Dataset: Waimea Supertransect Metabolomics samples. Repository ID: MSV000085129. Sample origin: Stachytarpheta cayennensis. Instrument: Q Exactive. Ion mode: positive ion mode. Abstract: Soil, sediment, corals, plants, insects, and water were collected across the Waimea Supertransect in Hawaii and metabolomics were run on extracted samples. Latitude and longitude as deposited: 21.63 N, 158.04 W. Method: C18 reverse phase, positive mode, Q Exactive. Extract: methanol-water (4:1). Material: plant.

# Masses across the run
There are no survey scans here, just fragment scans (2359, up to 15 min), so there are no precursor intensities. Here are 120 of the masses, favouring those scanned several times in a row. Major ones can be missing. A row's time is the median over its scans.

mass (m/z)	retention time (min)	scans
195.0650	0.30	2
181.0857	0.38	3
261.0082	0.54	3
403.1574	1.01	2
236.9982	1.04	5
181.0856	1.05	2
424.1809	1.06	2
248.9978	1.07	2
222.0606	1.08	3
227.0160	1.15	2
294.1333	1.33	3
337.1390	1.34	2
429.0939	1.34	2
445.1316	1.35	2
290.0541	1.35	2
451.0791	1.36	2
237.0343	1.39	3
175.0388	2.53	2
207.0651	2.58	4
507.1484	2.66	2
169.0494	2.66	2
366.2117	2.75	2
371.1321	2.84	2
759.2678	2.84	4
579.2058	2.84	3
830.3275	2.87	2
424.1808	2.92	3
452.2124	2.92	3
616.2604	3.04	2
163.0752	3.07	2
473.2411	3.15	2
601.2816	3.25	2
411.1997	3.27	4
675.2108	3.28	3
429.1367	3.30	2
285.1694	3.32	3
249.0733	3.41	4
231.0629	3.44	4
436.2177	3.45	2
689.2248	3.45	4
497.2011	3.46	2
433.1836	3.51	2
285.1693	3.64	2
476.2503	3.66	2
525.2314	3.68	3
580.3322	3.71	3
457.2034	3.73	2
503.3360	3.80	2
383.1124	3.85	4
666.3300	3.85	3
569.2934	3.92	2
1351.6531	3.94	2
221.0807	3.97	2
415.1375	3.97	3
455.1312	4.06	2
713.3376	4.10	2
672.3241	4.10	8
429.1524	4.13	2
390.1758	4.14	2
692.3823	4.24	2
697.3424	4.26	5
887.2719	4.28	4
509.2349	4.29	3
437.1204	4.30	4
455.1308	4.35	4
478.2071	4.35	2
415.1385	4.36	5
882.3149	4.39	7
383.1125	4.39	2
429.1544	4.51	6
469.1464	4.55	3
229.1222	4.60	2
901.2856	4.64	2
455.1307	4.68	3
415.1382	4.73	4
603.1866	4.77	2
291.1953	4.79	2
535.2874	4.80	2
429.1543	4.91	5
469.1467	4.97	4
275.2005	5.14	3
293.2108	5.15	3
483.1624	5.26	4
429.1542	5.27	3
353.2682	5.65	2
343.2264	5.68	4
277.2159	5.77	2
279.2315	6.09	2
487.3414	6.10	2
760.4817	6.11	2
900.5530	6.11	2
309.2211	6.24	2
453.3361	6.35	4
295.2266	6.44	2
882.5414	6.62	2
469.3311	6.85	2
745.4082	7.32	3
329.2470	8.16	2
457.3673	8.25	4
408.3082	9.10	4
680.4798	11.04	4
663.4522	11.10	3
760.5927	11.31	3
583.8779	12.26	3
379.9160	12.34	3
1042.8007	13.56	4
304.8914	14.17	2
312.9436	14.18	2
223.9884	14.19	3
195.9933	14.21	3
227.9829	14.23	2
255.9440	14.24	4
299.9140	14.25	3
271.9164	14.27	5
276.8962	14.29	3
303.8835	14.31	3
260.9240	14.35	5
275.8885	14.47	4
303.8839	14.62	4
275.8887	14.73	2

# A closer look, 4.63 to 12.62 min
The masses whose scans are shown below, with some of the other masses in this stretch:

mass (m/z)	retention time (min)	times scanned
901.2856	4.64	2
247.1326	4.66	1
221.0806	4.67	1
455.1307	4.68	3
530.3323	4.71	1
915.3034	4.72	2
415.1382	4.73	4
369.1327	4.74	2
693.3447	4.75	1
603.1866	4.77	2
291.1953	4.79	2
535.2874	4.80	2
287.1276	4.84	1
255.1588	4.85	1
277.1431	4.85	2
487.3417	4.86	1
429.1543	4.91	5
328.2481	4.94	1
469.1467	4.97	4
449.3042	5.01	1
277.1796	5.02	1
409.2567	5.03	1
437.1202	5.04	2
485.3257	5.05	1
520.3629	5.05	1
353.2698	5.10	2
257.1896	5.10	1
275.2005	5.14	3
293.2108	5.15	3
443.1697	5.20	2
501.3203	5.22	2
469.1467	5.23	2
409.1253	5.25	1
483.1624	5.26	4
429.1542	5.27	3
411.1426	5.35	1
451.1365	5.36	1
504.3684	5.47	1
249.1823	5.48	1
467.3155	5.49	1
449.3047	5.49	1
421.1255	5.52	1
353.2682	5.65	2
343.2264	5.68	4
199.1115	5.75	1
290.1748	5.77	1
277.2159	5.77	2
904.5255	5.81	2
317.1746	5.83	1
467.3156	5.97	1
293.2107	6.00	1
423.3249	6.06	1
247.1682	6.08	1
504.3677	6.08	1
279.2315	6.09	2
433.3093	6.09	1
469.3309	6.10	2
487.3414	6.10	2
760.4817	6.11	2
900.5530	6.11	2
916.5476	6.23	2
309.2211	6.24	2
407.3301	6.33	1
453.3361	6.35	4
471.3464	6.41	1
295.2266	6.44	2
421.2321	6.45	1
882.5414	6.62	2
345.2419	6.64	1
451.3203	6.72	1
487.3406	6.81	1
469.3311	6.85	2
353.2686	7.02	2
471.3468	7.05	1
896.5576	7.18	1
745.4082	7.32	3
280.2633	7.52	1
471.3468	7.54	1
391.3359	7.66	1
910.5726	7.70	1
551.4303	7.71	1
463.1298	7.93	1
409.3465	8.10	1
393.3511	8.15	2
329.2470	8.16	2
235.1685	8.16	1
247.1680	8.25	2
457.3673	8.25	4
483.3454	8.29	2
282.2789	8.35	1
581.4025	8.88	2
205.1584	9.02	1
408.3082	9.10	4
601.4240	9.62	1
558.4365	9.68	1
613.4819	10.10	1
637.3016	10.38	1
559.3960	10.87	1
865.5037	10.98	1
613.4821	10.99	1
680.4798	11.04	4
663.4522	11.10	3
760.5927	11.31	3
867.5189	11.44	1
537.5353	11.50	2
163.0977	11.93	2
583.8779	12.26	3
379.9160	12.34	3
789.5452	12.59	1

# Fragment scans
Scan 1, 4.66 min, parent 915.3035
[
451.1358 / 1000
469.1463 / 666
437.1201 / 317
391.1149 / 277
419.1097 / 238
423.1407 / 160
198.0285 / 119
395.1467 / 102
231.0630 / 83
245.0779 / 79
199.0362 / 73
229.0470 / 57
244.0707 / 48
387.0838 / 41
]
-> Composition C46H52NaO18+; not identified further. Confidence 0.91.
Peak assignments: m/z 469.1463 C23H26NaO9+; m/z 451.1358 C23H24NaO8+; m/z 437.1201 C22H22NaO8+; m/z 423.1407 C22H24NaO7+; m/z 419.1097 C22H20NaO7+; m/z 395.1467 C21H24NaO6+; m/z 391.1149 C21H20NaO6+; m/z 387.0838 C21H16NaO6+; m/z 245.0779 C12H14NaO4+; m/z 231.0630 C11H12NaO4+; m/z 229.0470 C11H10NaO4+; m/z 199.0362 C10H8NaO3+; m/z 198.0285 C10H7NaO3+•

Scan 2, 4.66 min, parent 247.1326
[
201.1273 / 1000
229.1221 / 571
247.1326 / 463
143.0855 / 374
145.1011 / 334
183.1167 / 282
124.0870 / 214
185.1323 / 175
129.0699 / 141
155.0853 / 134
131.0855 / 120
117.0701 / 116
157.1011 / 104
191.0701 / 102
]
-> Composition C15H19O3+; not identified further. Confidence 1.00.
Peak assignments: m/z 247.1326 C15H19O3+ (precursor); m/z 229.1221 C15H17O2+ loss of H2O; m/z 201.1273 C14H17O+ loss of CH2O2; m/z 191.0701 C11H11O3+ loss of C4H8; m/z 185.1323 C14H17+ loss of CH2O3; m/z 183.1167 C14H15+ loss of CH2O2 + H2O; m/z 157.1011 C12H13+ loss of C3H6O3; m/z 155.0853 C12H11+ loss of C3H8O3; m/z 145.1011 C11H13+; m/z 143.0855 C11H11+; m/z 131.0855 C10H11+; m/z 129.0699 C10H9+; m/z 117.0701 C9H9+

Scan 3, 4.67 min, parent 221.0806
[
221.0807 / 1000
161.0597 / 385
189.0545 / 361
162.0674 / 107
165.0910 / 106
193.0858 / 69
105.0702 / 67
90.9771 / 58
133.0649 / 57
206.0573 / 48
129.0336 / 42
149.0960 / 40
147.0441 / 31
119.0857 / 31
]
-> Composition C12H13O4+; not identified further. Confidence 1.00.
Peak assignments: m/z 221.0807 C12H13O4+ (precursor); m/z 206.0573 C11H10O4+•; m/z 193.0858 C11H13O3+ loss of CO; m/z 189.0545 C11H9O3+ loss of CH4O; m/z 165.0910 C10H13O2+ loss of C2O2; m/z 162.0674 C10H10O2+•; m/z 161.0597 C10H9O2+ loss of C2H4O2; m/z 149.0960 C10H13O+ loss of C2O3; m/z 147.0441 C9H7O2+ loss of C3H6O2; m/z 133.0649 C9H9O+ loss of C3H4O3; m/z 129.0336 C9H5O+ loss of C3H8O3; m/z 119.0857 C9H11+; m/z 105.0702 C8H9+

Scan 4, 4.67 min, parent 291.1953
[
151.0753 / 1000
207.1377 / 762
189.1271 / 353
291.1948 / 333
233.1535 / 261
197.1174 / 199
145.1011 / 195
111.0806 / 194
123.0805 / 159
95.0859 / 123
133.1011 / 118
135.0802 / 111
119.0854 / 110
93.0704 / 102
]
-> Composition C18H27O3+; not identified further. Confidence 0.99.
Peak assignments: m/z 291.1948 C18H27O3+ (precursor); m/z 233.1535 C15H21O2+ loss of C3H6O; m/z 207.1377 C13H19O2+ loss of C5H8O; m/z 197.1174 C11H17O3+ loss of C7H10; m/z 189.1271 C13H17O+; m/z 151.0753 C9H11O2+; m/z 145.1011 C11H13+; m/z 135.0802 C9H11O+; m/z 133.1011 C10H13+; m/z 123.0805 C8H11O+; m/z 119.0854 C9H11+; m/z 111.0806 C7H11O+; m/z 95.0859 C7H11+; m/z 93.0704 C7H9+

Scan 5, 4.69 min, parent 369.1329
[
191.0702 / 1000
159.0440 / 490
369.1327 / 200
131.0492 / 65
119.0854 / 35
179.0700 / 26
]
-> Likely formula C21H20O6 ([M+H]+, ion C21H21O6+). Confidence 0.72.
Peak assignments: m/z 369.1327 C21H21O6+ (precursor); m/z 191.0702 C11H11O3+; m/z 159.0440 C10H7O2+; m/z 131.0492 C9H7O+

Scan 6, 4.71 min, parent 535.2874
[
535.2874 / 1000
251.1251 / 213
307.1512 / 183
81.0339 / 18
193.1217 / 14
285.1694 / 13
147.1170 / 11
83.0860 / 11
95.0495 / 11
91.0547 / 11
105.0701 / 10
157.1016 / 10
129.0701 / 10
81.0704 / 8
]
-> Likely formula C27H44O9 ([M+Na]+, ion C27H44NaO9+). Confidence 0.99.
Peak assignments: m/z 535.2874 C27H44NaO9+ (precursor); m/z 307.1512 C15H24NaO5+; m/z 285.1694 C15H25O5+; m/z 251.1251 C12H20NaO4+; m/z 193.1217 C12H17O2+; m/z 157.1016 C12H13+; m/z 147.1170 C11H15+; m/z 129.0701 C10H9+; m/z 105.0701 C8H9+; m/z 95.0495 C6H7O+; m/z 91.0547 C7H7+; m/z 83.0860 C6H11+; m/z 81.0339 C5H5O+

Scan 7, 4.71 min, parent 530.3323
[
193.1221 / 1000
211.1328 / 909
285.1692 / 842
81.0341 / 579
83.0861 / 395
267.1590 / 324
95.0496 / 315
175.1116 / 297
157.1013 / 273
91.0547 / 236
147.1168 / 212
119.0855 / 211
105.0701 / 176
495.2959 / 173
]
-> Likely formula C27H44O9 ([M+NH4]+, ion C27H48NO9+). Confidence 0.96.
Peak assignments: m/z 495.2959 C27H43O8+ loss of H2O + NH3; m/z 285.1692 C15H25O5+; m/z 267.1590 C15H23O4+; m/z 211.1328 C12H19O3+; m/z 193.1221 C12H17O2+; m/z 175.1116 C12H15O+; m/z 157.1013 C12H13+; m/z 147.1168 C11H15+; m/z 119.0855 C9H11+; m/z 105.0701 C8H9+; m/z 95.0496 C6H7O+; m/z 91.0547 C7H7+; m/z 83.0861 C6H11+; m/z 81.0341 C5H5O+

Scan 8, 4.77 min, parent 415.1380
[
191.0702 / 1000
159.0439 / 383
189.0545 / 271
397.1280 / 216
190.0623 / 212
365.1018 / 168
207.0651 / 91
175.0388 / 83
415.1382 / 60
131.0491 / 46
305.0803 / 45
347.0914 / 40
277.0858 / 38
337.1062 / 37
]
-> Composition C22H23O8+; not identified further. Confidence 1.00.
Peak assignments: m/z 415.1382 C22H23O8+ (precursor); m/z 397.1280 C22H21O7+ loss of H2O; m/z 365.1018 C21H17O6+; m/z 347.0914 C21H15O5+; m/z 305.0803 C19H13O4+; m/z 207.0651 C11H11O4+; m/z 191.0702 C11H11O3+; m/z 190.0623 C11H10O3+•; m/z 189.0545 C11H9O3+; m/z 175.0388 C10H7O3+; m/z 159.0439 C10H7O2+; m/z 131.0491 C9H7O+

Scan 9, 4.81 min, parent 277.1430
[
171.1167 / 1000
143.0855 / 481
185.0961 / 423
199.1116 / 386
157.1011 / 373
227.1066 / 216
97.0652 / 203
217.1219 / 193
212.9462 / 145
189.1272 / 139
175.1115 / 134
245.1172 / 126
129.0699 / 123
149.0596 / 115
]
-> Composition C16H21O4+; not identified further. Confidence 1.00.
Peak assignments: m/z 245.1172 C15H17O3+ loss of CH4O; m/z 227.1066 C15H15O2+; m/z 217.1219 C14H17O2+ loss of C2H4O2; m/z 199.1116 C14H15O+ loss of C2H6O3; m/z 189.1272 C13H17O+ loss of C3H4O3; m/z 185.0961 C13H13O+ loss of C3H8O3; m/z 175.1115 C12H15O+; m/z 171.1167 C13H15+; m/z 157.1011 C12H13+; m/z 149.0596 C9H9O2+; m/z 143.0855 C11H11+; m/z 129.0699 C10H9+; m/z 97.0652 C6H9O+

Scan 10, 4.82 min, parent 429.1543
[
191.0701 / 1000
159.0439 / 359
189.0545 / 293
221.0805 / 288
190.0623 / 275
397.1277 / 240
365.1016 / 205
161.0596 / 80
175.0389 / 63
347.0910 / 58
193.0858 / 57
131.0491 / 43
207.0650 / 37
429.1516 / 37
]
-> Likely formula C23H24O8 ([M+H]+, ion C23H25O8+). Confidence 0.88.
Peak assignments: m/z 429.1516 C23H25O8+ (precursor); m/z 397.1277 C22H21O7+ loss of CH4O; m/z 365.1016 C21H17O6+; m/z 347.0910 C21H15O5+; m/z 221.0805 C12H13O4+; m/z 193.0858 C11H13O3+; m/z 191.0701 C11H11O3+; m/z 190.0623 C11H10O3+•; m/z 189.0545 C11H9O3+; m/z 175.0389 C10H7O3+; m/z 161.0596 C10H9O2+; m/z 159.0439 C10H7O2+; m/z 131.0491 C9H7O+
Candidates for C23H24O8 [M+H]+, with the chance of each: COC(=O)C=Cc1ccc(OCOc2ccc(C=CC(=O)OC)cc2OC)c(OC)c1 (18%); COC(=O)C=Cc1cc(OC)c2c(c1)C(C(=O)OC)C(c1ccc(OC)c(OC)c1)O2 (7%); something else (75%)

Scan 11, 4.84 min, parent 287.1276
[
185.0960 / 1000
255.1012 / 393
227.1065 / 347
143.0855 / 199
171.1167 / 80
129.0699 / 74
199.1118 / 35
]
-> Likely formula C17H18O4 ([M+H]+, ion C17H19O4+). Confidence 0.73.
Peak assignments: m/z 255.1012 C16H15O3+ loss of CH4O; m/z 227.1065 C15H15O2+ loss of C2H4O2; m/z 185.0960 C13H13O+; m/z 171.1167 C13H15+; m/z 143.0855 C11H11+; m/z 129.0699 C10H9+
Candidates for C17H18O4 [M+H]+, with the chance of each: CCc1c(-c2ccc(C(C)=O)cc2)oc(C)c1C(=O)OC (11%); C=Cc1ccccc1C=C(CC)C(=O)CC(=O)C(=O)OC (4%); something else (85%)

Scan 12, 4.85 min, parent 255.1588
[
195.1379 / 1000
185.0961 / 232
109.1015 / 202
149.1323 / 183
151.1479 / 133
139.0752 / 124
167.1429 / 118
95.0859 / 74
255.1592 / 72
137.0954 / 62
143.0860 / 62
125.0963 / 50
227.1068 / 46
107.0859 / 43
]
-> Composition C14H23O4+; not identified further. Confidence 0.99.
Peak assignments: m/z 255.1592 C14H23O4+ (precursor); m/z 195.1379 C12H19O2+ loss of C2H4O2; m/z 185.0961 C13H13O+; m/z 167.1429 C11H19O+ loss of C3H4O3; m/z 151.1479 C11H19+; m/z 149.1323 C11H17+; m/z 143.0860 C11H11+; m/z 139.0752 C8H11O2+; m/z 137.0954 C9H13O+; m/z 125.0963 C8H13O+; m/z 109.1015 C8H13+; m/z 107.0859 C8H11+; m/z 95.0859 C7H11+

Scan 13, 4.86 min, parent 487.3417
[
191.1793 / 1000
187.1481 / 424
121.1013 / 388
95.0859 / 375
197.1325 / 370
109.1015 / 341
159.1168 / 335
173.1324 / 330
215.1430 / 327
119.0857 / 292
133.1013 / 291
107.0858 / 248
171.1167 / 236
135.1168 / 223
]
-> Likely formula C30H46O5 ([M+H]+, ion C30H47O5+). Confidence 0.90.
Peak assignments: m/z 215.1430 C15H19O+; m/z 197.1325 C15H17+; m/z 191.1793 C14H23+; m/z 187.1481 C14H19+; m/z 173.1324 C13H17+; m/z 171.1167 C13H15+; m/z 159.1168 C12H15+; m/z 135.1168 C10H15+; m/z 133.1013 C10H13+; m/z 121.1013 C9H13+; m/z 119.0857 C9H11+; m/z 109.1015 C8H13+; m/z 107.0858 C8H11+; m/z 95.0859 C7H11+

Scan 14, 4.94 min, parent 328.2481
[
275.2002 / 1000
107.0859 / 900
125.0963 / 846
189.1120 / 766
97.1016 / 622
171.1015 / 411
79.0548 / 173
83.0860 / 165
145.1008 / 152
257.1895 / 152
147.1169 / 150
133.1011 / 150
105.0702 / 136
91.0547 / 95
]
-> Composition C18H34NO4+; not identified further. Confidence 1.00.
Peak assignments: m/z 275.2002 C18H27O2+ loss of 2 H2O + NH3; m/z 257.1895 C18H25O+; m/z 189.1120 C9H17O4+; m/z 171.1015 C9H15O3+; m/z 147.1169 C11H15+; m/z 145.1008 C11H13+; m/z 133.1011 C10H13+; m/z 125.0963 C8H13O+; m/z 107.0859 C8H11+; m/z 105.0702 C8H9+; m/z 97.1016 C7H13+; m/z 91.0547 C7H7+; m/z 83.0860 C6H11+; m/z 79.0548 C6H7+

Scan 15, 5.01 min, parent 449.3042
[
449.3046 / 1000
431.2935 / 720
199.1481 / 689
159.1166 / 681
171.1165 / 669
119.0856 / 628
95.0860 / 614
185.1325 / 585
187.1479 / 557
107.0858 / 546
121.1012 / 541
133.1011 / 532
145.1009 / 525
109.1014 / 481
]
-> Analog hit: a known compound | CC(C)=CC1CC(C2CCC3(C)C4=CCC5C(C)(C)C(O)CCC5(C)C4CC(C=O)=C23)C(O)O1 | [M+H-2H2O]+ | delta +15.9949 | +O. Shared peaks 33, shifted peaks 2. That gives C30H41O3+. The formula is firmer than the structure.
Peak assignments: m/z 449.3046 C30H41O3+ (precursor); m/z 431.2935 C30H39O2+ loss of H2O; m/z 187.1479 C14H19+; m/z 185.1325 C14H17+; m/z 171.1165 C13H15+; m/z 159.1166 C12H15+; m/z 145.1009 C11H13+; m/z 133.1011 C10H13+; m/z 121.1012 C9H13+; m/z 119.0856 C9H11+; m/z 109.1014 C8H13+; m/z 107.0858 C8H11+; m/z 95.0860 C7H11+

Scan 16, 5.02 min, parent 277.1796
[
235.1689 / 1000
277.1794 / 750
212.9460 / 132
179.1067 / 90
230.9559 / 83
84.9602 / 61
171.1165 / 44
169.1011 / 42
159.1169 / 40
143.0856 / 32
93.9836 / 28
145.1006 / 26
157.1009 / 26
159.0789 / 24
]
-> Composition C17H25O3+; not identified further. Confidence 0.99.
Peak assignments: m/z 277.1794 C17H25O3+ (precursor); m/z 235.1689 C15H23O2+ loss of C2H2O; m/z 179.1067 C11H15O2+ loss of C6H10O; m/z 171.1165 C13H15+

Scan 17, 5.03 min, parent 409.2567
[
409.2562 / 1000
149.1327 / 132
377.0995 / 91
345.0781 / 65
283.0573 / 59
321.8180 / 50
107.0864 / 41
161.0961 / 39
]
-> Ion formula probably C23H37O6+. This scan alone may not settle the call.

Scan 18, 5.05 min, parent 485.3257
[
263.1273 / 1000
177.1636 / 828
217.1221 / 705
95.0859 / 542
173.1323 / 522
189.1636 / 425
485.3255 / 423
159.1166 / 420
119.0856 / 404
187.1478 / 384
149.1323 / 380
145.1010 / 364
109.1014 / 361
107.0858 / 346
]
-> Composition C30H45O5+; not identified further. Confidence 1.00.
Peak assignments: m/z 485.3255 C30H45O5+ (precursor); m/z 263.1273 C15H19O4+; m/z 217.1221 C14H17O2+; m/z 189.1636 C14H21+; m/z 187.1478 C14H19+; m/z 177.1636 C13H21+; m/z 173.1323 C13H17+; m/z 159.1166 C12H15+; m/z 149.1323 C11H17+; m/z 145.1010 C11H13+; m/z 119.0856 C9H11+; m/z 109.1014 C8H13+; m/z 107.0858 C8H11+; m/z 95.0859 C7H11+

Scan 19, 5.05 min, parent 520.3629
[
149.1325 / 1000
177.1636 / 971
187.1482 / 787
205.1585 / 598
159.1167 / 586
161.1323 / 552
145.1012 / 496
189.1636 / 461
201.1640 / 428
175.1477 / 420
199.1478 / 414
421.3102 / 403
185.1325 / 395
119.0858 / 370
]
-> Composition C30H50NO6+; not identified further. Confidence 1.00.
Peak assignments: m/z 421.3102 C29H41O2+; m/z 205.1585 C14H21O+; m/z 201.1640 C15H21+; m/z 199.1478 C15H19+; m/z 189.1636 C14H21+; m/z 187.1482 C14H19+; m/z 185.1325 C14H17+; m/z 177.1636 C13H21+; m/z 175.1477 C13H19+; m/z 161.1323 C12H17+; m/z 159.1167 C12H15+; m/z 149.1325 C11H17+; m/z 145.1012 C11H13+; m/z 119.0858 C9H11+

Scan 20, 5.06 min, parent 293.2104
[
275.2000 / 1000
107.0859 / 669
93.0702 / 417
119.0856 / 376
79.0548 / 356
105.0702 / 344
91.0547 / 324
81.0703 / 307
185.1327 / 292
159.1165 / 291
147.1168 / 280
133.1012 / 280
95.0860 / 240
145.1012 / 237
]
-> Composition C18H29O3+; not identified further. Confidence 1.00.
Peak assignments: m/z 275.2000 C18H27O2+ loss of H2O; m/z 159.1165 C12H15+; m/z 147.1168 C11H15+; m/z 145.1012 C11H13+; m/z 133.1012 C10H13+; m/z 119.0856 C9H11+; m/z 107.0859 C8H11+; m/z 105.0702 C8H9+; m/z 95.0860 C7H11+; m/z 93.0702 C7H9+; m/z 91.0547 C7H7+; m/z 81.0703 C6H9+; m/z 79.0548 C6H7+

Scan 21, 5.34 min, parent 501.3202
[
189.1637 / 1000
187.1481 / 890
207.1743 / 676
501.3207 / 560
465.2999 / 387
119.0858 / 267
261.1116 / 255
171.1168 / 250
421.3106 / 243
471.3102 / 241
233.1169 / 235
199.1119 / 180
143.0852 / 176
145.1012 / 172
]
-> Composition C30H45O6+; not identified further. Confidence 1.00.
Peak assignments: m/z 501.3207 C30H45O6+ (precursor); m/z 471.3102 C29H43O5+ loss of CH2O; m/z 465.2999 C30H41O4+ loss of 2 H2O; m/z 421.3106 C29H41O2+ loss of CH4O4; m/z 261.1116 C15H17O4+; m/z 233.1169 C14H17O3+; m/z 207.1743 C14H23O+; m/z 199.1119 C14H15O+; m/z 189.1637 C14H21+; m/z 187.1481 C14H19+; m/z 171.1168 C13H15+; m/z 145.1012 C11H13+; m/z 143.0852 C11H11+; m/z 119.0858 C9H11+

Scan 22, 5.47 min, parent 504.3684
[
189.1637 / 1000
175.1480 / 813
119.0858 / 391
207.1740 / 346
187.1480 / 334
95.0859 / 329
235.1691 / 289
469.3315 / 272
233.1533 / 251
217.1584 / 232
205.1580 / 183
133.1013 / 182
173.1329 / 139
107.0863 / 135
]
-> Composition C30H50NO5+; not identified further. Confidence 1.00.
Peak assignments: m/z 469.3315 C30H45O4+ loss of H2O + NH3; m/z 235.1691 C15H23O2+; m/z 233.1533 C15H21O2+; m/z 217.1584 C15H21O+; m/z 207.1740 C14H23O+; m/z 205.1580 C14H21O+; m/z 189.1637 C14H21+; m/z 187.1480 C14H19+; m/z 175.1480 C13H19+; m/z 173.1329 C13H17+; m/z 133.1013 C10H13+; m/z 119.0858 C9H11+; m/z 107.0863 C8H11+; m/z 95.0859 C7H11+

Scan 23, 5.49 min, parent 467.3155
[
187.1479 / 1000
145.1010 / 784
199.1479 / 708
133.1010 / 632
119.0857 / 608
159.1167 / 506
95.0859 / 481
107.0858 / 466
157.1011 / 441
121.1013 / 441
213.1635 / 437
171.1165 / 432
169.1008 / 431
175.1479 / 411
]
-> Level 3: related to the [M+H-2H2O]+ ion of a known compound, CC(C)=CC1CC(C2CCC3(C)C4=CCC5C(C)(C)C(O)CCC5(C)C4CC(C=O)=C23)C(O)O1, with +H2O2 (+34.0055 Da). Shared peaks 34, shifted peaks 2. That gives C30H43O4+. Treat the relationship as a lead only.
Peak assignments: m/z 187.1479 C14H19+; m/z 171.1165 C13H15+; m/z 169.1008 C13H13+; m/z 159.1167 C12H15+; m/z 157.1011 C12H13+; m/z 145.1010 C11H13+; m/z 133.1010 C10H13+; m/z 121.1013 C9H13+; m/z 119.0857 C9H11+; m/z 107.0858 C8H11+; m/z 95.0859 C7H11+

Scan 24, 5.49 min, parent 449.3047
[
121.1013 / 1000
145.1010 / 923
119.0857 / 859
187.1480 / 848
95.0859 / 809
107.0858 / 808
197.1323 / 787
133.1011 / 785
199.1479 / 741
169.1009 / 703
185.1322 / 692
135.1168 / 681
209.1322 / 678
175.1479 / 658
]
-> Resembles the [M+H-2H2O]+ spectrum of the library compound (CC(C)=CC1CC(C2CCC3(C)C4=CCC5C(C)(C)C(O)CCC5(C)C4CC(C=O)=C23)C(O)O1, m/z 433.3101); the precursor differs by +O. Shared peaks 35, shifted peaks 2. That gives C30H41O3+. Probably an extra oxygen (hydroxylated or oxidized form); the site is not known. The formula is firmer than the structure.
Peak assignments: m/z 209.1322 C16H17+; m/z 197.1323 C15H17+; m/z 187.1480 C14H19+; m/z 185.1322 C14H17+; m/z 169.1009 C13H13+; m/z 145.1010 C11H13+; m/z 135.1168 C10H15+; m/z 133.1011 C10H13+; m/z 121.1013 C9H13+; m/z 119.0857 C9H11+; m/z 107.0858 C8H11+; m/z 95.0859 C7H11+

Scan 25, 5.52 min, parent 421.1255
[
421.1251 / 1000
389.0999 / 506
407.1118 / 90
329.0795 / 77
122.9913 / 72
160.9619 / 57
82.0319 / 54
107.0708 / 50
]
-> Likely formula C22H22O7 ([M+Na]+, ion C22H22NaO7+). Confidence 0.90.
Peak assignments: m/z 421.1251 C22H22NaO7+ (precursor); m/z 389.0999 C21H18NaO6+ loss of CH4O; m/z 329.0795 C19H14NaO4+ loss of C3H8O3; m/z 107.0708 C4H11O3+

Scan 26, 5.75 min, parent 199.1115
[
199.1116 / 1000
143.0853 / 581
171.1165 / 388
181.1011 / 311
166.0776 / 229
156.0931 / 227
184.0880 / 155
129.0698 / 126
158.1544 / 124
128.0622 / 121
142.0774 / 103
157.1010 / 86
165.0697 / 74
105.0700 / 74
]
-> Composition C14H15O+; not identified further. Confidence 1.00.
Peak assignments: m/z 199.1116 C14H15O+ (precursor); m/z 184.0880 C13H12O+•; m/z 181.1011 C14H13+ loss of H2O; m/z 171.1165 C13H15+ loss of CO; m/z 166.0776 C13H10+•; m/z 165.0697 C13H9+; m/z 157.1010 C12H13+ loss of C2H2O; m/z 156.0931 C12H12+•; m/z 143.0853 C11H11+ loss of C3H4O; m/z 142.0774 C11H10+•; m/z 129.0698 C10H9+ loss of C4H6O; m/z 128.0622 C10H8+•; m/z 105.0700 C8H9+ loss of C6H6O

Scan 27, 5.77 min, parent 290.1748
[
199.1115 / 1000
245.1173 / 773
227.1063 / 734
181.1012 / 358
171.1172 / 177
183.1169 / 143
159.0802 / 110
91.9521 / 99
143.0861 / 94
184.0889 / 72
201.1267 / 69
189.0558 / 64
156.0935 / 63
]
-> Composition C17H24NO3+; not identified further. Confidence 0.97.
Peak assignments: m/z 245.1173 C15H17O3+ loss of C2H7N; m/z 227.1063 C15H15O2+; m/z 201.1267 C14H17O+ loss of C3H7NO2; m/z 199.1115 C14H15O+ loss of C3H9NO2; m/z 183.1169 C14H15+; m/z 181.1012 C14H13+; m/z 171.1172 C13H15+; m/z 159.0802 C11H11O+; m/z 143.0861 C11H11+

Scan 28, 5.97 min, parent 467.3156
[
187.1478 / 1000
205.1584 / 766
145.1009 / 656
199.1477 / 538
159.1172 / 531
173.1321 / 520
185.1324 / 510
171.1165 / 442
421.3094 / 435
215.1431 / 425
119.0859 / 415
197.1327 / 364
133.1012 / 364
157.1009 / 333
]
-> Level 3: related to the [M+H-H2O]+ ion of arjunic acid, CC1(C)CCC2(C(=O)O)CCC3(C)C(=CCC4C5(C)CC(O)C(O)C(C)(C)C5CCC43C)C2C1O, with -H4 (-4.0313 Da). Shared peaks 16, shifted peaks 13. Ion formula C30H43O4+. The link is tentative.
Peak assignments: m/z 421.3094 C29H41O2+ loss of CH2O2; m/z 205.1584 C14H21O+; m/z 199.1477 C15H19+; m/z 197.1327 C15H17+; m/z 187.1478 C14H19+; m/z 185.1324 C14H17+; m/z 173.1321 C13H17+; m/z 171.1165 C13H15+; m/z 159.1172 C12H15+; m/z 157.1009 C12H13+; m/z 145.1009 C11H13+; m/z 133.1012 C10H13+; m/z 119.0859 C9H11+

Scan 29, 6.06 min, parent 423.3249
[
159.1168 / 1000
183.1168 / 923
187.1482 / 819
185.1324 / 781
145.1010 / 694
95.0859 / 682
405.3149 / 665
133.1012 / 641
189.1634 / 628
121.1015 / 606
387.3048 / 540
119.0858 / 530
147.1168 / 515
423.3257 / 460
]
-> Composition C29H43O2+; not identified further. Confidence 1.00.
Peak assignments: m/z 423.3257 C29H43O2+ (precursor); m/z 405.3149 C29H41O+ loss of H2O; m/z 387.3048 C29H39+ loss of 2 H2O; m/z 189.1634 C14H21+; m/z 187.1482 C14H19+; m/z 185.1324 C14H17+; m/z 183.1168 C14H15+; m/z 159.1168 C12H15+; m/z 147.1168 C11H15+; m/z 145.1010 C11H13+; m/z 133.1012 C10H13+; m/z 121.1015 C9H13+; m/z 119.0858 C9H11+; m/z 95.0859 C7H11+

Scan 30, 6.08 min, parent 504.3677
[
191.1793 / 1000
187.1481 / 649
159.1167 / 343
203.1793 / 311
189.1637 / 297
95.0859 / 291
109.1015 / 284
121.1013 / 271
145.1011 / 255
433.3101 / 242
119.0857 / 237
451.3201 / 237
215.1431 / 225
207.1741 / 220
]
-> Composition C30H50NO5+; not identified further. Confidence 0.99.
Peak assignments: m/z 451.3201 C30H43O3+ loss of 2 H2O + NH3; m/z 433.3101 C30H41O2+; m/z 215.1431 C15H19O+; m/z 207.1741 C14H23O+; m/z 203.1793 C15H23+; m/z 191.1793 C14H23+; m/z 189.1637 C14H21+; m/z 187.1481 C14H19+; m/z 159.1167 C12H15+; m/z 145.1011 C11H13+; m/z 121.1013 C9H13+; m/z 119.0857 C9H11+; m/z 109.1015 C8H13+; m/z 95.0859 C7H11+

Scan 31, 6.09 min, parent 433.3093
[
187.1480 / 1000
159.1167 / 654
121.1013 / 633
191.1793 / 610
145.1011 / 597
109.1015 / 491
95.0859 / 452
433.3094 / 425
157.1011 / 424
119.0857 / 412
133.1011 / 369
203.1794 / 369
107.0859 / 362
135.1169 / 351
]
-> Composition C30H41O2+; not identified further. Confidence 0.99.
Peak assignments: m/z 433.3094 C30H41O2+ (precursor); m/z 203.1794 C15H23+; m/z 191.1793 C14H23+; m/z 187.1480 C14H19+; m/z 159.1167 C12H15+; m/z 157.1011 C12H13+; m/z 145.1011 C11H13+; m/z 135.1169 C10H15+; m/z 133.1011 C10H13+; m/z 121.1013 C9H13+; m/z 119.0857 C9H11+; m/z 109.1015 C8H13+; m/z 107.0859 C8H11+; m/z 95.0859 C7H11+

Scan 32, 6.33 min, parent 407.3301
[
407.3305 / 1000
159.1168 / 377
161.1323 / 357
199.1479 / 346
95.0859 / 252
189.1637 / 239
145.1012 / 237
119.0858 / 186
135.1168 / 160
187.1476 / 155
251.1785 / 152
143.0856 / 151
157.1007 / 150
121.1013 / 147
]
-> Composition C29H43O+; not identified further. Confidence 0.97.
Peak assignments: m/z 407.3305 C29H43O+ (precursor); m/z 199.1479 C15H19+; m/z 189.1637 C14H21+; m/z 187.1476 C14H19+; m/z 161.1323 C12H17+; m/z 159.1168 C12H15+; m/z 157.1007 C12H13+; m/z 145.1012 C11H13+; m/z 143.0856 C11H11+; m/z 135.1168 C10H15+; m/z 121.1013 C9H13+; m/z 119.0858 C9H11+; m/z 95.0859 C7H11+

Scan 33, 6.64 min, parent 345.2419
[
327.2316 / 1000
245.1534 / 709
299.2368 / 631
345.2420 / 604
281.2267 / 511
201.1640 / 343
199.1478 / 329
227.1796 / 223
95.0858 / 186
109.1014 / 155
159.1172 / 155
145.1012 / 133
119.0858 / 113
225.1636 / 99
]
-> Composition C22H33O3+; not identified further. Confidence 0.99.
Peak assignments: m/z 345.2420 C22H33O3+ (precursor); m/z 327.2316 C22H31O2+ loss of H2O; m/z 299.2368 C21H31O+ loss of CH2O2; m/z 281.2267 C21H29+ loss of CH2O2 + H2O; m/z 245.1534 C16H21O2+; m/z 227.1796 C17H23+; m/z 225.1636 C17H21+; m/z 201.1640 C15H21+; m/z 199.1478 C15H19+; m/z 159.1172 C12H15+; m/z 145.1012 C11H13+; m/z 119.0858 C9H11+; m/z 109.1014 C8H13+; m/z 95.0858 C7H11+

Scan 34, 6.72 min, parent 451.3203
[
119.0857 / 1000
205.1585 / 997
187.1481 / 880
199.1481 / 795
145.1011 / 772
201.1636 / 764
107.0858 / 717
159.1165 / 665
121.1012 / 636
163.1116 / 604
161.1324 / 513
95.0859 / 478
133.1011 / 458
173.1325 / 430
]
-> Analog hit: 3-Hydroxy-11-ursen-28,13-olide | CC1CCC23CCC4(C)C5(C)CCC6C(C)(C)C(O)CCC6(C)C5C=CC4(OC2=O)C3C1C | [M+H-H2O]+ | delta +13.9793 | +O -H2. 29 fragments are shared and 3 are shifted. Ion formula C30H43O3+. The scaffold is a hypothesis.
Peak assignments: m/z 205.1585 C14H21O+; m/z 201.1636 C15H21+; m/z 199.1481 C15H19+; m/z 187.1481 C14H19+; m/z 173.1325 C13H17+; m/z 163.1116 C11H15O+; m/z 161.1324 C12H17+; m/z 159.1165 C12H15+; m/z 145.1011 C11H13+; m/z 133.1011 C10H13+; m/z 121.1012 C9H13+; m/z 119.0857 C9H11+; m/z 107.0858 C8H11+; m/z 95.0859 C7H11+

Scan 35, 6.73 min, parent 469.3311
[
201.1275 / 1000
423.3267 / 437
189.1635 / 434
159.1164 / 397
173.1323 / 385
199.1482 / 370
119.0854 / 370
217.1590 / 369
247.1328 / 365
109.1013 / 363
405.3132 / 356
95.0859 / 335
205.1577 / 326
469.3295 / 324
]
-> Level 3: related to the [M+H]+ ion of Betulonic acid, C=C(C)C1CCC2(C(=O)O)CCC3(C)C(CCC4C5(C)CCC(=O)C(C)(C)C5CCC43C)C12, with +O -H2 (+13.9793 Da). 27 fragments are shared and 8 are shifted. Formula C30H44O4, [M+H]+. Most simply CH2 oxidized to a carbonyl, position undetermined. The link is tentative.
Peak assignments: m/z 469.3295 C30H45O4+ (precursor); m/z 423.3267 C29H43O2+ loss of CH2O2; m/z 247.1328 C15H19O3+; m/z 217.1590 C15H21O+; m/z 201.1275 C14H17O+; m/z 189.1635 C14H21+; m/z 173.1323 C13H17+; m/z 159.1164 C12H15+; m/z 119.0854 C9H11+; m/z 109.1013 C8H13+; m/z 95.0859 C7H11+

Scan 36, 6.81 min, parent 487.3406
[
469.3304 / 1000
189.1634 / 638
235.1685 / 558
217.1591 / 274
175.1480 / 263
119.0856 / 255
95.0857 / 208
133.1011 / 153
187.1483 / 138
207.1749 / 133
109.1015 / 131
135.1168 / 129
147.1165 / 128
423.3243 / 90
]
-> Likely formula C30H46O5 ([M+H]+, ion C30H47O5+). Confidence 0.91. Class: Prenol lipids.
Peak assignments: m/z 469.3304 C30H45O4+ loss of H2O; m/z 235.1685 C15H23O2+; m/z 217.1591 C15H21O+; m/z 207.1749 C14H23O+; m/z 189.1634 C14H21+; m/z 187.1483 C14H19+; m/z 175.1480 C13H19+; m/z 147.1165 C11H15+; m/z 135.1168 C10H15+; m/z 133.1011 C10H13+; m/z 119.0856 C9H11+; m/z 109.1015 C8H13+; m/z 95.0857 C7H11+
Candidates for C30H46O5 [M+H]+, with the chance of each: CC1(C)CCC2(C(=O)O)CCC3(C)C(=CC(=O)C4(O)C5(C)CCC(O)C(C)(C)C5CCC34C)C2C1 (6%); CC1(C(=O)O)CCC2(C)CCC3(C)C(=CC(=O)C4C5(C)CC(O)C(O)C(C)(C)C5CCC43C)C2C1 (5%); 18alpha-Hydroxyglycyrrhetic acid, CC1(C(=O)O)CCC2(C)CCC3(C)C(=CC(=O)C4C5(C)CCC(O)C(C)(C)C5CCC43C)C2(O)C1 (5%); CC1(C(=O)O)CCC2(C)CCC3(C)C(=CC(=O)C4C5(C)CCC(O)(O)C(C)(C)C5CCC43C)C2C1 (4%); 28-Hydroxyglycyrrhetic acid, CC1(C(=O)O)CCC2(CO)CCC3(C)C(=CC(=O)C4C5(C)CCC(O)C(C)(C)C5CCC43C)C2C1 (4%); something else (76%)

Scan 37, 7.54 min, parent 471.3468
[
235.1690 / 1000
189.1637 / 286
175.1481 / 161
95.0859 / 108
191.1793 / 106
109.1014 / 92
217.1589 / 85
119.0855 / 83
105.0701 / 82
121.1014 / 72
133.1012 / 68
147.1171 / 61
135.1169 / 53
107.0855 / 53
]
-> Formula C30H46O4, ion [M+H]+. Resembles enoxolone (CC1(C(=O)O)CCC2(C)CCC3(C)C(=CC(=O)C4C5(C)CCC(O)C(C)(C)C5CCC43C)C2C1) but not peak for peak; possibly an isomer. The spectrum does not separate it from CC1(C(=O)O)CCC2(C)CCC3(C)C(=C2C1)CC(=O)C1C2(C)CCC(O)C(C)(C)C2CCC13C.
Peak assignments: m/z 235.1690 C15H23O2+; m/z 217.1589 C15H21O+; m/z 191.1793 C14H23+; m/z 189.1637 C14H21+; m/z 175.1481 C13H19+; m/z 147.1171 C11H15+; m/z 135.1169 C10H15+; m/z 133.1012 C10H13+; m/z 121.1014 C9H13+; m/z 119.0855 C9H11+; m/z 109.1014 C8H13+; m/z 107.0855 C8H11+; m/z 95.0859 C7H11+

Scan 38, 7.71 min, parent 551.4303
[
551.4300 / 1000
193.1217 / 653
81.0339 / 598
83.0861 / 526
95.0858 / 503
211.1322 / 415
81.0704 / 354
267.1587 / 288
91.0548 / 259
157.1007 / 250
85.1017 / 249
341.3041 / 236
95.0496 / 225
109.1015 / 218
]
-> Ion formula probably C33H59O6+.
Peak assignments: m/z 551.4300 C33H59O6+ (precursor); m/z 341.3041 C21H41O3+; m/z 267.1587 C15H23O4+; m/z 211.1322 C12H19O3+; m/z 193.1217 C12H17O2+; m/z 157.1007 C12H13+; m/z 109.1015 C8H13+; m/z 95.0858 C7H11+; m/z 95.0496 C6H7O+; m/z 91.0548 C7H7+; m/z 85.1017 C6H13+; m/z 83.0861 C6H11+; m/z 81.0704 C6H9+; m/z 81.0339 C5H5O+

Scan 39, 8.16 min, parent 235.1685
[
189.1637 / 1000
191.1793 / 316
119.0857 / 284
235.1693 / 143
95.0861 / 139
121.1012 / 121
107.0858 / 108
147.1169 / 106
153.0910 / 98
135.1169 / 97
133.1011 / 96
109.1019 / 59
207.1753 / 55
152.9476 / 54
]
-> Likely formula C15H22O2 ([M+H]+, ion C15H23O2+). Confidence 0.77.
Peak assignments: m/z 235.1693 C15H23O2+ (precursor); m/z 207.1753 C14H23O+ loss of CO; m/z 191.1793 C14H23+ loss of CO2; m/z 189.1637 C14H21+ loss of CH2O2; m/z 153.0910 C9H13O2+ loss of C6H10; m/z 147.1169 C11H15+ loss of C4H8O2; m/z 135.1169 C10H15+; m/z 133.1011 C10H13+; m/z 121.1012 C9H13+; m/z 119.0857 C9H11+; m/z 109.1019 C8H13+; m/z 107.0858 C8H11+; m/z 95.0861 C7H11+

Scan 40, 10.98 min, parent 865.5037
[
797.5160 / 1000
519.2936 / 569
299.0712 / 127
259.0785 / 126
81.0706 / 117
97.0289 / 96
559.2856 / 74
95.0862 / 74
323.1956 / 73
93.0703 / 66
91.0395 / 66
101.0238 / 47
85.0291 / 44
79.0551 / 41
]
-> Small ions: 97.0289 C5H5O2+, 93.0703 C7H9+, 91.0395 C3H7O3+. No confident formula. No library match.

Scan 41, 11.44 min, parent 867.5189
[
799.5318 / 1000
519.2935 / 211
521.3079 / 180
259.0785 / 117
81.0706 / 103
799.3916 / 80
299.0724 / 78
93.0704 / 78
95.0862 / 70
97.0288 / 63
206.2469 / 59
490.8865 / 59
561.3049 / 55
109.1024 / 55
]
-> Small ions: 97.0288 C5H5O2+, 93.0704 C7H9+. No confident formula. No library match.

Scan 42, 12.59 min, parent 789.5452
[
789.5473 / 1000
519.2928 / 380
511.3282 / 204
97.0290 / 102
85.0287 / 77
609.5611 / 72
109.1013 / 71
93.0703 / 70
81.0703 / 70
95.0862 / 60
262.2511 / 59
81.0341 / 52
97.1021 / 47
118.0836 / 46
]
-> Small ions: 109.1013 C8H13+, 97.0290 C5H5O2+, 93.0703 C7H9+, 85.0287 C4H5O2+, 81.0703 C6H9+. No confident formula. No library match.

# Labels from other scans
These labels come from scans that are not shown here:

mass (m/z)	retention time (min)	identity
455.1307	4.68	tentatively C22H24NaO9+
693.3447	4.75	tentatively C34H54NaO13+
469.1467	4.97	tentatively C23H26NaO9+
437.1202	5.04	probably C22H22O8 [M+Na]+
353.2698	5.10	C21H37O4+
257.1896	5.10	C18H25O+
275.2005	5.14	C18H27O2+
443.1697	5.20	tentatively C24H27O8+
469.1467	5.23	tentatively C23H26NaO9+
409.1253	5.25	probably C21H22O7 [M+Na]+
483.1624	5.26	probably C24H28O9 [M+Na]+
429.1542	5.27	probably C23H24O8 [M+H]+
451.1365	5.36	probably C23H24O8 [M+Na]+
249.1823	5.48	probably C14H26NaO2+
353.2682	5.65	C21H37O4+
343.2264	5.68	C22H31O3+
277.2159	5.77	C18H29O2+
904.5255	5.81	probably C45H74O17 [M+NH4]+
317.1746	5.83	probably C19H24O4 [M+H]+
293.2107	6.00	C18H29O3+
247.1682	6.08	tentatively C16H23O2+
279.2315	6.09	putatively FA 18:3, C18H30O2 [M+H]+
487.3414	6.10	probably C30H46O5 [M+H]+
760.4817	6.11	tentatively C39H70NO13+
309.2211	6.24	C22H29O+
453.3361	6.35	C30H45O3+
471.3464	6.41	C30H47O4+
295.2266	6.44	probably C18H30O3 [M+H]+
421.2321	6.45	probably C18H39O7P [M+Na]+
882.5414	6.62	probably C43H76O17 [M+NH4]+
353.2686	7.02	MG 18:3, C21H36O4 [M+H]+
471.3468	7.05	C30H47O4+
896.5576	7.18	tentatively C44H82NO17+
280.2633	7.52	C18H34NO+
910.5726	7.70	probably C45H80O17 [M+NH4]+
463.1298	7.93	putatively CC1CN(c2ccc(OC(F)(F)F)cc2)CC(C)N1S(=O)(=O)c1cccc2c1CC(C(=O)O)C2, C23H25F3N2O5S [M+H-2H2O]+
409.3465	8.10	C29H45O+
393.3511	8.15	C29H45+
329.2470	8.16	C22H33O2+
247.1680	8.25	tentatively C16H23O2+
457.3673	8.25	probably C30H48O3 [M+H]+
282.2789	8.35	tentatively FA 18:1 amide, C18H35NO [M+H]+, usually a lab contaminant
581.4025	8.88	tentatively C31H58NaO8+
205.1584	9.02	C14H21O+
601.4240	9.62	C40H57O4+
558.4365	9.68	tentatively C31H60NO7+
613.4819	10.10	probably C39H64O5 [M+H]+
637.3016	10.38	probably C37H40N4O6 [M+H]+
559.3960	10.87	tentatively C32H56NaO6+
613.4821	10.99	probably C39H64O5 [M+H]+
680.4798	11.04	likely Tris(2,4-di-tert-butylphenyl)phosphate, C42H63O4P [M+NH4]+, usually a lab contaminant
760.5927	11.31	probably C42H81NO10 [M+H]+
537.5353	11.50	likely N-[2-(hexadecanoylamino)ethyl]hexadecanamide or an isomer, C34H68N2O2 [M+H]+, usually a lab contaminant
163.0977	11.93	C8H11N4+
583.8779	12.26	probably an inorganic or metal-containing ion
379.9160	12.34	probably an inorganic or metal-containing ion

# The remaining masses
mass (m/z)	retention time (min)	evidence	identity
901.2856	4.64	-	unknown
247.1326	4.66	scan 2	C15H19O3+
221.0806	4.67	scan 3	C12H13O4+
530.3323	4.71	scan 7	probably C27H44O9 [M+NH4]+
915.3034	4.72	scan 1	C46H52NaO18+
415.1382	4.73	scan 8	C22H23O8+
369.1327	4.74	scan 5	probably C21H20O6 [M+H]+
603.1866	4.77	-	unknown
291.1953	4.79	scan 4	C18H27O3+
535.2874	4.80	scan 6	probably C27H44O9 [M+Na]+
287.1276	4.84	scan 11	probably C17H18O4 [M+H]+
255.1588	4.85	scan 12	C14H23O4+
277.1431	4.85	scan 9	C16H21O4+
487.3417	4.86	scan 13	probably C30H46O5 [M+H]+
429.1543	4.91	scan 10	probably C23H24O8 [M+H]+
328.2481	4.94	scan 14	C18H34NO4+
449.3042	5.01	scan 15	C30H41O3+
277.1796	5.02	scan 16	C17H25O3+
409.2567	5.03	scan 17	tentatively C23H37O6+
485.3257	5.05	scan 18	C30H45O5+
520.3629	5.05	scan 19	C30H50NO6+
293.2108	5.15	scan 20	C18H29O3+
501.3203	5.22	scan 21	C30H45O6+
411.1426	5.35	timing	probably [M+H-H2O]+ of the molecule that gives 429.1542 (C23H24O8)
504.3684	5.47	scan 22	C30H50NO5+
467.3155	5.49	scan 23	C30H43O4+
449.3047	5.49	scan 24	C30H41O3+
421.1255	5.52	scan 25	probably C22H22O7 [M+Na]+
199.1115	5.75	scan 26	C14H15O+
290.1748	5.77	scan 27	C17H24NO3+
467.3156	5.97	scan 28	C30H43O4+
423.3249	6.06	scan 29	C29H43O2+
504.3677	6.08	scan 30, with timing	probably [M+NH4]+ of the molecule that gives 487.3414 (C30H46O5)
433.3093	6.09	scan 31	C30H41O2+
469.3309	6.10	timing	probably [M+H-H2O]+ of the molecule that gives 487.3414 (C30H46O5)
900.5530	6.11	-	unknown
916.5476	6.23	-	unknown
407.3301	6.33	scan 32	C29H43O+
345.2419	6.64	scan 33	C22H33O3+
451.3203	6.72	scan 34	C30H43O3+
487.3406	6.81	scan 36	probably C30H46O5 [M+H]+
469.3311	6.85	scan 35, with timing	probably [M+H-H2O]+ of the molecule that gives 487.3406 (C30H46O5)
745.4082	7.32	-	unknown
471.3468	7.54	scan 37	tentatively enoxolone or an isomer, C30H46O4 [M+H]+
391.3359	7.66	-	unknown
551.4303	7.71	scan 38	tentatively C33H59O6+
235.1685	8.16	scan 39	probably C15H22O2 [M+H]+
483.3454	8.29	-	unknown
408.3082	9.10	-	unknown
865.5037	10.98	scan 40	unknown
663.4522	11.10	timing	probably [M+H]+ of the molecule that gives 680.4798 (likely Tris(2,4-di-tert-butylphenyl)phosphate), usually a lab contaminant
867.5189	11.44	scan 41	unknown
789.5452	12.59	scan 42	unknown

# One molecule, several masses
- At 5.27 min, 2 masses probably come from one molecule, C23H24O8: 429.1542 [M+H]+ and 411.1426 [M+H-H2O]+.
- At 6.10 min, 3 masses probably come from one molecule, C30H46O5: 487.3414 [M+H]+, 504.3677 [M+NH4]+ and 469.3309 [M+H-H2O]+.
- At 6.81 min, 2 masses probably come from one molecule, C30H46O5: 487.3406 [M+H]+ and 469.3311 [M+H-H2O]+.
- At 11.04 min, 2 masses probably come from one molecule, likely Tris(2,4-di-tert-butylphenyl)phosphate (C42H63O4P), usually a lab contaminant: 680.4798 [M+NH4]+ and 663.4522 [M+H]+.